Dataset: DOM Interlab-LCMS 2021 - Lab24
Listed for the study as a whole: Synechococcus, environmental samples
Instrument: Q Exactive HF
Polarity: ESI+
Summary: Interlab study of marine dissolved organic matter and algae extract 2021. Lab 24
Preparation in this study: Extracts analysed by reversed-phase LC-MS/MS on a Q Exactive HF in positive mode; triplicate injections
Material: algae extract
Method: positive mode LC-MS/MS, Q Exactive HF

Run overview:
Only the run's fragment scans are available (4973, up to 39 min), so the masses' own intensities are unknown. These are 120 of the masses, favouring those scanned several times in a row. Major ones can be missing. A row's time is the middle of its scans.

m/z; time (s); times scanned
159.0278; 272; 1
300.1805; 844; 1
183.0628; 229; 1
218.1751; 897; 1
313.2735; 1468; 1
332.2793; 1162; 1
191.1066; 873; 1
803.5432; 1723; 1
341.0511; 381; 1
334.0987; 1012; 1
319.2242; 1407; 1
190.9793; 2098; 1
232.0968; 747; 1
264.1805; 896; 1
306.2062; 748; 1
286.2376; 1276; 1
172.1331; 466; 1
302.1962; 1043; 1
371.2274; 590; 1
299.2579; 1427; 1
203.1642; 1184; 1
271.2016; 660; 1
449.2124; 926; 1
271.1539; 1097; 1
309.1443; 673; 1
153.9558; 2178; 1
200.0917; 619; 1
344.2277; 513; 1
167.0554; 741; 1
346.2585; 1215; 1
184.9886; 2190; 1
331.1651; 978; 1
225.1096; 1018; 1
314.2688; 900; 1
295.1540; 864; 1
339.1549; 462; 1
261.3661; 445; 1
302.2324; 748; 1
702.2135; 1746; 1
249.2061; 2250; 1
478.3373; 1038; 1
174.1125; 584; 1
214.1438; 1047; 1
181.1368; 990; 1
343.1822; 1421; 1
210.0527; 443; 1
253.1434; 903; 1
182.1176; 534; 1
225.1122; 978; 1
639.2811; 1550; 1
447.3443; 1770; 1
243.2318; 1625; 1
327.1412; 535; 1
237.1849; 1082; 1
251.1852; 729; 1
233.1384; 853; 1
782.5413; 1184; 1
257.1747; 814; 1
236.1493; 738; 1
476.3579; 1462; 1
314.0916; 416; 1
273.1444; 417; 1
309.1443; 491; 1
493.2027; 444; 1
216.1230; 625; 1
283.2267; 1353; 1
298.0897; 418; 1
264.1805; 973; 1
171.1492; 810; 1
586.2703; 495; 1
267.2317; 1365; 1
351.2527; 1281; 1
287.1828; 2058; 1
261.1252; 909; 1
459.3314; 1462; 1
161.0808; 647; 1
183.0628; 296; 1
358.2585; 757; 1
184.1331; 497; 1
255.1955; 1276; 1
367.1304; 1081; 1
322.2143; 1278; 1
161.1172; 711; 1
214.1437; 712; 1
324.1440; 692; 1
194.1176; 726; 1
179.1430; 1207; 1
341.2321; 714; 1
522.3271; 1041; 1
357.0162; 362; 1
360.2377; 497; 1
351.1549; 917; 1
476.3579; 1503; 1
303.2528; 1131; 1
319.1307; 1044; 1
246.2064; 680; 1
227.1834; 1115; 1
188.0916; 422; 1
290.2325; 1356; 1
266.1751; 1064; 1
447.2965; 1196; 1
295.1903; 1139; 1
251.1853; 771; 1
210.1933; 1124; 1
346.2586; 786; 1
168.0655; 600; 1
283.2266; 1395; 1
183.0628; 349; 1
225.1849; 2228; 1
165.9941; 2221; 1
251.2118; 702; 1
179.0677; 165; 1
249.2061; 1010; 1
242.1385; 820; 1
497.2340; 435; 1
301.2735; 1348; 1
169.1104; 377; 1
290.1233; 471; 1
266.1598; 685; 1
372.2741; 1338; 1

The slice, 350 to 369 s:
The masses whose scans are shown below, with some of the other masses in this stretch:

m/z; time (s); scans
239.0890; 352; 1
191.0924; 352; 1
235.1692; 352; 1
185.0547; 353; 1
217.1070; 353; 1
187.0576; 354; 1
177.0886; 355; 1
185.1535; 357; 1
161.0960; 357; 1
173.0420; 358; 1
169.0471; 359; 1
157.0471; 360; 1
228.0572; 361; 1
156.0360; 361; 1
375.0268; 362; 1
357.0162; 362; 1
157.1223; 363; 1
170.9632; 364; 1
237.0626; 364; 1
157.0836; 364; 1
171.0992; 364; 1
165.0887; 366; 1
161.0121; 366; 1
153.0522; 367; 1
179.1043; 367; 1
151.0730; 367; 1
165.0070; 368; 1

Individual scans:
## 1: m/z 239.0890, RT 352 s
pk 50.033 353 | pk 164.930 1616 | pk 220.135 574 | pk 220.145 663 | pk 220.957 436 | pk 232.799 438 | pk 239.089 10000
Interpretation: Tentative composition C10H16NaO5+. This ion alone may not settle the call.

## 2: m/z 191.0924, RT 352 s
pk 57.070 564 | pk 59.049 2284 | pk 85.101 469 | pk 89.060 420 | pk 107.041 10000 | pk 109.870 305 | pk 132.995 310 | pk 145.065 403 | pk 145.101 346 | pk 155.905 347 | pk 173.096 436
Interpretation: Precursor loses C5H8O4 to 59.049. By mass alone: 59.049 C3H7O+, 57.070 C4H9+.

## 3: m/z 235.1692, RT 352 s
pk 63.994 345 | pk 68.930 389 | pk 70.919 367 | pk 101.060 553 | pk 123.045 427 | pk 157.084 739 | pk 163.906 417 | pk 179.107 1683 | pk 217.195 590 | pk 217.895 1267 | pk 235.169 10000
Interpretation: Ion C15H23O2+, likely [M+H]+ of C15H22O2; structure open.

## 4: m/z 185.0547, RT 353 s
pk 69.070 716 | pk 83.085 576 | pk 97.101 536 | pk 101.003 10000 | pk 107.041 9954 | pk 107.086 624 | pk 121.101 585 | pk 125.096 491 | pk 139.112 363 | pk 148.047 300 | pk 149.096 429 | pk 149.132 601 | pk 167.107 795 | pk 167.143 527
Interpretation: Unknown.

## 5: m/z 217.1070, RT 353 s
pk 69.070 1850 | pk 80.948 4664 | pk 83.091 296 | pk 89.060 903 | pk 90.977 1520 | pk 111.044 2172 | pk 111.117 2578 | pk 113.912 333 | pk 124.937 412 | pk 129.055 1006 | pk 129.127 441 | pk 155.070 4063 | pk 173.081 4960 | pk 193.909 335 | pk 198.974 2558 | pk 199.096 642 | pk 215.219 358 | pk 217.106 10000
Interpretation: Ion C10H17O5+, likely [M+H]+ of C10H16O5; structure open.
Chance of each structure:
- Lactone G (AA-DEG), O=C1CCCCC(=O)OCCOCCO1 as [M+H]+ (47%)
- bis(2-hydroxyethyl) hexanedioate, O=C(CCCCC(=O)OCCO)OCCO as [M+H-H2O]+ (8%)
- none of these (45%)
Peak formulas, by exact mass:
- 69.070: C5H9+
- 89.060: C4H9O2+
- 111.044: C6H7O2+
- 111.117: C8H15+
- 129.055: C6H9O3+ (loss of C4H8O2)
- 129.127: C8H17O+ (loss of C2O4)
- 155.070: C8H11O3+ (loss of C2H6O2)
- 173.081: C8H13O4+ (loss of C2H4O)
- 199.096: C10H15O4+ (loss of H2O)
- 217.106: precursor

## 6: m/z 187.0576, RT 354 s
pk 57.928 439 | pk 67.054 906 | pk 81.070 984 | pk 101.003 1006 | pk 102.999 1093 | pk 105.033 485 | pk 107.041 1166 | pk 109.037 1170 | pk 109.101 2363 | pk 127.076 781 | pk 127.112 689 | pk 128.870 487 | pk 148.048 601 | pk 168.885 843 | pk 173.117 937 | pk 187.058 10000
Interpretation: Tentative composition C6H12NaO5+. This ion alone may not settle the call.

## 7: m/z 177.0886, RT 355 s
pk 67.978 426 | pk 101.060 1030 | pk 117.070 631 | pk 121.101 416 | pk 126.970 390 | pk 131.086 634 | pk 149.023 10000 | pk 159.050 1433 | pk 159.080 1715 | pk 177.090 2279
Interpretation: The ion is C9H14NaO2+. This ion alone may not settle the call.

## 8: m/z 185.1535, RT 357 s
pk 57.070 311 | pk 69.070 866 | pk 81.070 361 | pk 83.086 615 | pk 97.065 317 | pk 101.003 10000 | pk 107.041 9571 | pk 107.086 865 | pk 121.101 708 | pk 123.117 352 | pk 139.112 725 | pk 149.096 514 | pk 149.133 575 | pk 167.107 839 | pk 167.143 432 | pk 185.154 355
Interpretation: Ion C11H21O2+, likely [M+H]+ of C11H20O2; structure open.

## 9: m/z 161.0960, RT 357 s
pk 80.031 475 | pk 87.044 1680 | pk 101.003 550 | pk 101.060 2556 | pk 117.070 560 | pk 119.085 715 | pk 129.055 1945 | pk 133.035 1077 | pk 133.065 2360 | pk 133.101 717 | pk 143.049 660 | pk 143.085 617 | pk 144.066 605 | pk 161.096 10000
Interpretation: Tentative composition C11H13O+. May be an in-source fragment.

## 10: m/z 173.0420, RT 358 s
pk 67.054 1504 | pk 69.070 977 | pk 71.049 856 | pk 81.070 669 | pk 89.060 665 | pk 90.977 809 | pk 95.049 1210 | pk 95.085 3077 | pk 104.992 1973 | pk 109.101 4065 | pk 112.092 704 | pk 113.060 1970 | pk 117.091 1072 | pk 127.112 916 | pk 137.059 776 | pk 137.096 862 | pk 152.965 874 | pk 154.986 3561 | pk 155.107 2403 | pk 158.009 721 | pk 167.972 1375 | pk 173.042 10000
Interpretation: By mass alone: 89.060 C4H9O2+, 71.049 C4H7O+. Often a marker: 89.060 (polyethylene glycol unit); isomers are possible.

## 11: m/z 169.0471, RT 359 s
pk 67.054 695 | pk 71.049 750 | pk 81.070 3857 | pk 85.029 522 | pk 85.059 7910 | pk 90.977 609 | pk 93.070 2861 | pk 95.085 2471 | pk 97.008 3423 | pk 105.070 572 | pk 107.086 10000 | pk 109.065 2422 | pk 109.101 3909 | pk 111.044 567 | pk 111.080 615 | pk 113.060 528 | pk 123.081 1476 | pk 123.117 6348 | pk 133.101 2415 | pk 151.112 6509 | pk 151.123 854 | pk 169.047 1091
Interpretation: Tentative composition C6H10NaO4+. Much of the strong signal is not assigned to this ion.

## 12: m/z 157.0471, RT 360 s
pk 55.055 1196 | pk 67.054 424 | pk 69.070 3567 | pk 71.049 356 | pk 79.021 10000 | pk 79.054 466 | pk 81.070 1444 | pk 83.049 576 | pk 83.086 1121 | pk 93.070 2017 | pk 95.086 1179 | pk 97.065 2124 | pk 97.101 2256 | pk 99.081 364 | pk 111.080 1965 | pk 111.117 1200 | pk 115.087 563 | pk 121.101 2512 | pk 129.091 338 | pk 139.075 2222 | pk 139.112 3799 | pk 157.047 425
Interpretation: Tentative composition C5H10NaO4+. Much of the strong signal is not assigned to this ion.

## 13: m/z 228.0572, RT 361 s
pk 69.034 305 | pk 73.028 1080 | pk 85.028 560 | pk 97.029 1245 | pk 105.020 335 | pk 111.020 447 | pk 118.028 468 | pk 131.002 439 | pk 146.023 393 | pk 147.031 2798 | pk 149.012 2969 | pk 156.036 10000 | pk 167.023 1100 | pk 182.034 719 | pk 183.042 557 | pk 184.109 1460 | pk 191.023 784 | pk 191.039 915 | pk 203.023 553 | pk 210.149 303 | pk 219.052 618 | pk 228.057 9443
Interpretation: By mass alone: 73.028 C3H5O2+.

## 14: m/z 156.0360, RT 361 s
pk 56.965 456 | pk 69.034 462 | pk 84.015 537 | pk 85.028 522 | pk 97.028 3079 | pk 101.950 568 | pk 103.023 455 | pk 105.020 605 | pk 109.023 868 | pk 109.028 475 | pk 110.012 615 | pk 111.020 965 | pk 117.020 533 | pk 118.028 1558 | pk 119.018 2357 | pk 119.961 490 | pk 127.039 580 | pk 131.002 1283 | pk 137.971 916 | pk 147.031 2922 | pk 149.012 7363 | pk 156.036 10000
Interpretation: No annotation.

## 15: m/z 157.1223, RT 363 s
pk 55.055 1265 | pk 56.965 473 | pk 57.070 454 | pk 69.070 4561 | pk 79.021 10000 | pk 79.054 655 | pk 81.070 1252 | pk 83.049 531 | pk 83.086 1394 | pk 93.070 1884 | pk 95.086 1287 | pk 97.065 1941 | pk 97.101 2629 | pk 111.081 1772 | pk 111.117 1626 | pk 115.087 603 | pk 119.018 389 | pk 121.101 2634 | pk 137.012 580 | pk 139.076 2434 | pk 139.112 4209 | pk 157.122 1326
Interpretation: Ion C9H17O2+, likely [M+H]+ of C9H16O2; structure open.
Chance of each structure for C9H16O2 [M+H]+:
- Delta-nonalactone, CCCCC1CCCC(=O)O1 (10%)
- none of these (90%)
Peak formulas, by exact mass:
- 55.055: C4H7+
- 57.070: C4H9+
- 69.070: C5H9+ (loss of C4H8O2)
- 79.054: C6H7+
- 81.070: C6H9+ (loss of C3H8O2)
- 83.049: C5H7O+ (loss of C4H10O)
- 83.086: C6H11+ (loss of C3H6O2)
- 93.070: C7H9+
- 95.086: C7H11+ (loss of C2H6O2)
- 97.065: C6H9O+ (loss of C3H8O)
- 97.101: C7H13+ (loss of C2H4O2)
- 111.081: C7H11O+ (loss of C2H6O)
- 111.117: C8H15+ (loss of CH2O2)
- 139.112: C9H15O+ (loss of H2O)
- 157.122: precursor

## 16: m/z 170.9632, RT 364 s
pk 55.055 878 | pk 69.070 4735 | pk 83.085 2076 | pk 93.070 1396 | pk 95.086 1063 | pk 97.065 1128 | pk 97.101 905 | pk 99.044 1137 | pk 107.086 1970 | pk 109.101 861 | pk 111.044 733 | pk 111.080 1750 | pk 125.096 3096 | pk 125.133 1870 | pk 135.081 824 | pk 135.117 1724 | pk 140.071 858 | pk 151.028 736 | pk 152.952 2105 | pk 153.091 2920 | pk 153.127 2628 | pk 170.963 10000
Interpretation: Likely metal adduct ion. A better scan would help confirm this.

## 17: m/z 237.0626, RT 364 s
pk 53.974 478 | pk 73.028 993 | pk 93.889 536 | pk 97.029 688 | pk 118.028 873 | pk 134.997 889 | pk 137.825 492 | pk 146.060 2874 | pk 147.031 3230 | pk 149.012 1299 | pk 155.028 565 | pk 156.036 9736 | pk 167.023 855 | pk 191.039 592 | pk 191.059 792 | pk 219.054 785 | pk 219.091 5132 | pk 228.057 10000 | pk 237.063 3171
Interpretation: By mass alone: 97.029 C5H5O2+, 73.028 C3H5O2+.

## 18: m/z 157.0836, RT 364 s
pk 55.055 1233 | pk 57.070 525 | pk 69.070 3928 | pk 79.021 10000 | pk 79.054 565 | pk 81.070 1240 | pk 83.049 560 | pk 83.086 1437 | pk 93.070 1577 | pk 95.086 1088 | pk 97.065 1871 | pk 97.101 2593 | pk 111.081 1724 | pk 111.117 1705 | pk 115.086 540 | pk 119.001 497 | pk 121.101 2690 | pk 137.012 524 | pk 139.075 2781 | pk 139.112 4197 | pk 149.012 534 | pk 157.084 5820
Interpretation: Ion C6H14NaO3+, likely [M+Na]+ of C6H14O3; structure open. Much of the strong signal is not assigned to this ion.

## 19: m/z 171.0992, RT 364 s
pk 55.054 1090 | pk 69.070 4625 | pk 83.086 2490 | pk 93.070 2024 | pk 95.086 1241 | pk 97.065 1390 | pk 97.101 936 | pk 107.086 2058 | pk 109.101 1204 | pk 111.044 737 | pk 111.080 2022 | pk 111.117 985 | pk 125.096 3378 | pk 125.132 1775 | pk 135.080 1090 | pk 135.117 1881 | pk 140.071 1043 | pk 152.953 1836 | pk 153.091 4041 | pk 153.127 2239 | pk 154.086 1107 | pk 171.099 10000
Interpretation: By mass alone: 140.071 C7H10NO2+, 111.044 C6H7O2+, 97.065 C6H9O+.

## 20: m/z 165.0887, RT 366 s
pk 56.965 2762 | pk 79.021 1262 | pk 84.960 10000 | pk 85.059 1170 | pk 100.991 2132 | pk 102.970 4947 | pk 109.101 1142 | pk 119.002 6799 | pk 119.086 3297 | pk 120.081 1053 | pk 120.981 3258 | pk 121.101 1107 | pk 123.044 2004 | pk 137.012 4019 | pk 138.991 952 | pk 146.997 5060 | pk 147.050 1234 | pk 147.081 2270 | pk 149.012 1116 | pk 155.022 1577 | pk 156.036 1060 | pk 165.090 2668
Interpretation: By mass alone: 120.081 C8H10N+, 109.101 C8H13+.

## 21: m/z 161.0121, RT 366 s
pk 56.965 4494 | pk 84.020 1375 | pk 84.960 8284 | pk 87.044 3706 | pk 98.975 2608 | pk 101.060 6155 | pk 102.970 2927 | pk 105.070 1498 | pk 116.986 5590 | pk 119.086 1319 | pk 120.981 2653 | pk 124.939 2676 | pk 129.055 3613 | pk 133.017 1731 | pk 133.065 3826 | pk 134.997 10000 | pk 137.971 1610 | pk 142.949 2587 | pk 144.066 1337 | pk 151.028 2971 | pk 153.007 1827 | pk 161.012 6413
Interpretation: Reads as calcium adduct ion (CaC4H9O4+).

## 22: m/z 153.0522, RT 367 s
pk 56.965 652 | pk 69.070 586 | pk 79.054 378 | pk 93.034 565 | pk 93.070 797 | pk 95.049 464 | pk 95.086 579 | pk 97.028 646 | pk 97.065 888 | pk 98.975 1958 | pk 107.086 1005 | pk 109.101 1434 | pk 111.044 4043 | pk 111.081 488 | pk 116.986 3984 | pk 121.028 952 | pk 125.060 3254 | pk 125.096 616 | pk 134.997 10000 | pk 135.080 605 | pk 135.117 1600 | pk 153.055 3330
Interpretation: The ion is C8H9O3+. Much of the strong signal is not assigned to this ion.

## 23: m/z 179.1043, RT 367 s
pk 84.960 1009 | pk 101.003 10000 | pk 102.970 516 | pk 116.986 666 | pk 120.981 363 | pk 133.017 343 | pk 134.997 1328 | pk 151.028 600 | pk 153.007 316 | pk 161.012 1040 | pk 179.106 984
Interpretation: The ion is C9H16NaO2+. This ion alone may not settle the call. Much of the strong signal is not assigned to this ion.

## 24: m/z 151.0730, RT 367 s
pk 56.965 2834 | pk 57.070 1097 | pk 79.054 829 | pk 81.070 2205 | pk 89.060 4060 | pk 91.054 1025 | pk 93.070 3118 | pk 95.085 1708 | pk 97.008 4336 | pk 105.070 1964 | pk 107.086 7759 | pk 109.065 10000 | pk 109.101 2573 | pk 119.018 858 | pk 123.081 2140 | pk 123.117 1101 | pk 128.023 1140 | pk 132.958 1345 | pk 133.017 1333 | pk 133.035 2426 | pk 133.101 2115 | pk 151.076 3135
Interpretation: Ion C9H11O2+, likely [M+H]+ of C9H10O2; structure open.
Peak formulas, by exact mass:
- 79.054: C6H7+ (loss of C3H4O2)
- 81.070: C6H9+ (loss of C3H2O2)
- 91.054: C7H7+ (loss of C2H4O2)
- 93.070: C7H9+ (loss of C2H2O2)
- 95.085: C7H11+ (loss of C2O2)
- 105.070: C8H9+ (loss of CH2O2)
- 107.086: C8H11+ (loss of CO2)
- 109.065: C7H9O+ (loss of C2H2O)
- 123.081: C8H11O+ (loss of CO)
- 151.076: precursor

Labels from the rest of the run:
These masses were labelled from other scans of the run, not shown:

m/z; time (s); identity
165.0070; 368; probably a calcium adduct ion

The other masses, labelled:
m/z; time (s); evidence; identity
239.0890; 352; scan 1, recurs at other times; tentatively C10H16NaO5+ (perhaps background, or a peak's tail)
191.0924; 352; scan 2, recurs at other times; not assigned (perhaps background, or a peak's tail)
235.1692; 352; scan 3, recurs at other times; probably C15H22O2 [M+H]+ (perhaps background, or a peak's tail)
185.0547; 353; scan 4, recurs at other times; not assigned (perhaps background, or a peak's tail)
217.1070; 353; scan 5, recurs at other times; probably C10H16O5 [M+H]+ (perhaps background, or a peak's tail)
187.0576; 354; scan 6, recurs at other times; tentatively C6H12NaO5+ (perhaps background, or a peak's tail)
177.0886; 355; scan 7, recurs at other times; probably C9H14NaO2+ (perhaps background, or a peak's tail)
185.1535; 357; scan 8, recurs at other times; probably C11H20O2 [M+H]+ (perhaps background, or a peak's tail)
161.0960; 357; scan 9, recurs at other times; tentatively C11H13O+ (perhaps background, or a peak's tail)
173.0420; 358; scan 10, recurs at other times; not assigned (perhaps background, or a peak's tail)
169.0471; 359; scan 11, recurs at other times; tentatively C6H10NaO4+ (the spectrum may be mixed) (perhaps background, or a peak's tail)
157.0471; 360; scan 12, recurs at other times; tentatively C5H10NaO4+ (the spectrum may be mixed) (perhaps background, or a peak's tail)
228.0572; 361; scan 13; not assigned
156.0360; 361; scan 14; not assigned
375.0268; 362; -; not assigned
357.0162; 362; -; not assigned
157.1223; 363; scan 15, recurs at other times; probably C9H16O2 [M+H]+ (perhaps background, or a peak's tail)
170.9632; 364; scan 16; probably a metal adduct ion
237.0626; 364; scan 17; not assigned
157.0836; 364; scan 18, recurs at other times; probably C6H14O3 [M+Na]+ (the spectrum may be mixed) (perhaps background, or a peak's tail)
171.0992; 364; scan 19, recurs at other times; not assigned (perhaps background, or a peak's tail)
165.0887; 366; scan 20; not assigned
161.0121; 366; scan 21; probably a calcium adduct ion
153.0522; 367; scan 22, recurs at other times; probably C8H9O3+ (the spectrum may be mixed) (perhaps background, or a peak's tail)
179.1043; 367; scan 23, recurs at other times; probably C9H16NaO2+ (the spectrum may be mixed) (perhaps background, or a peak's tail)
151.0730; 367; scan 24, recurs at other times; probably C9H10O2 [M+H]+ (perhaps background, or a peak's tail)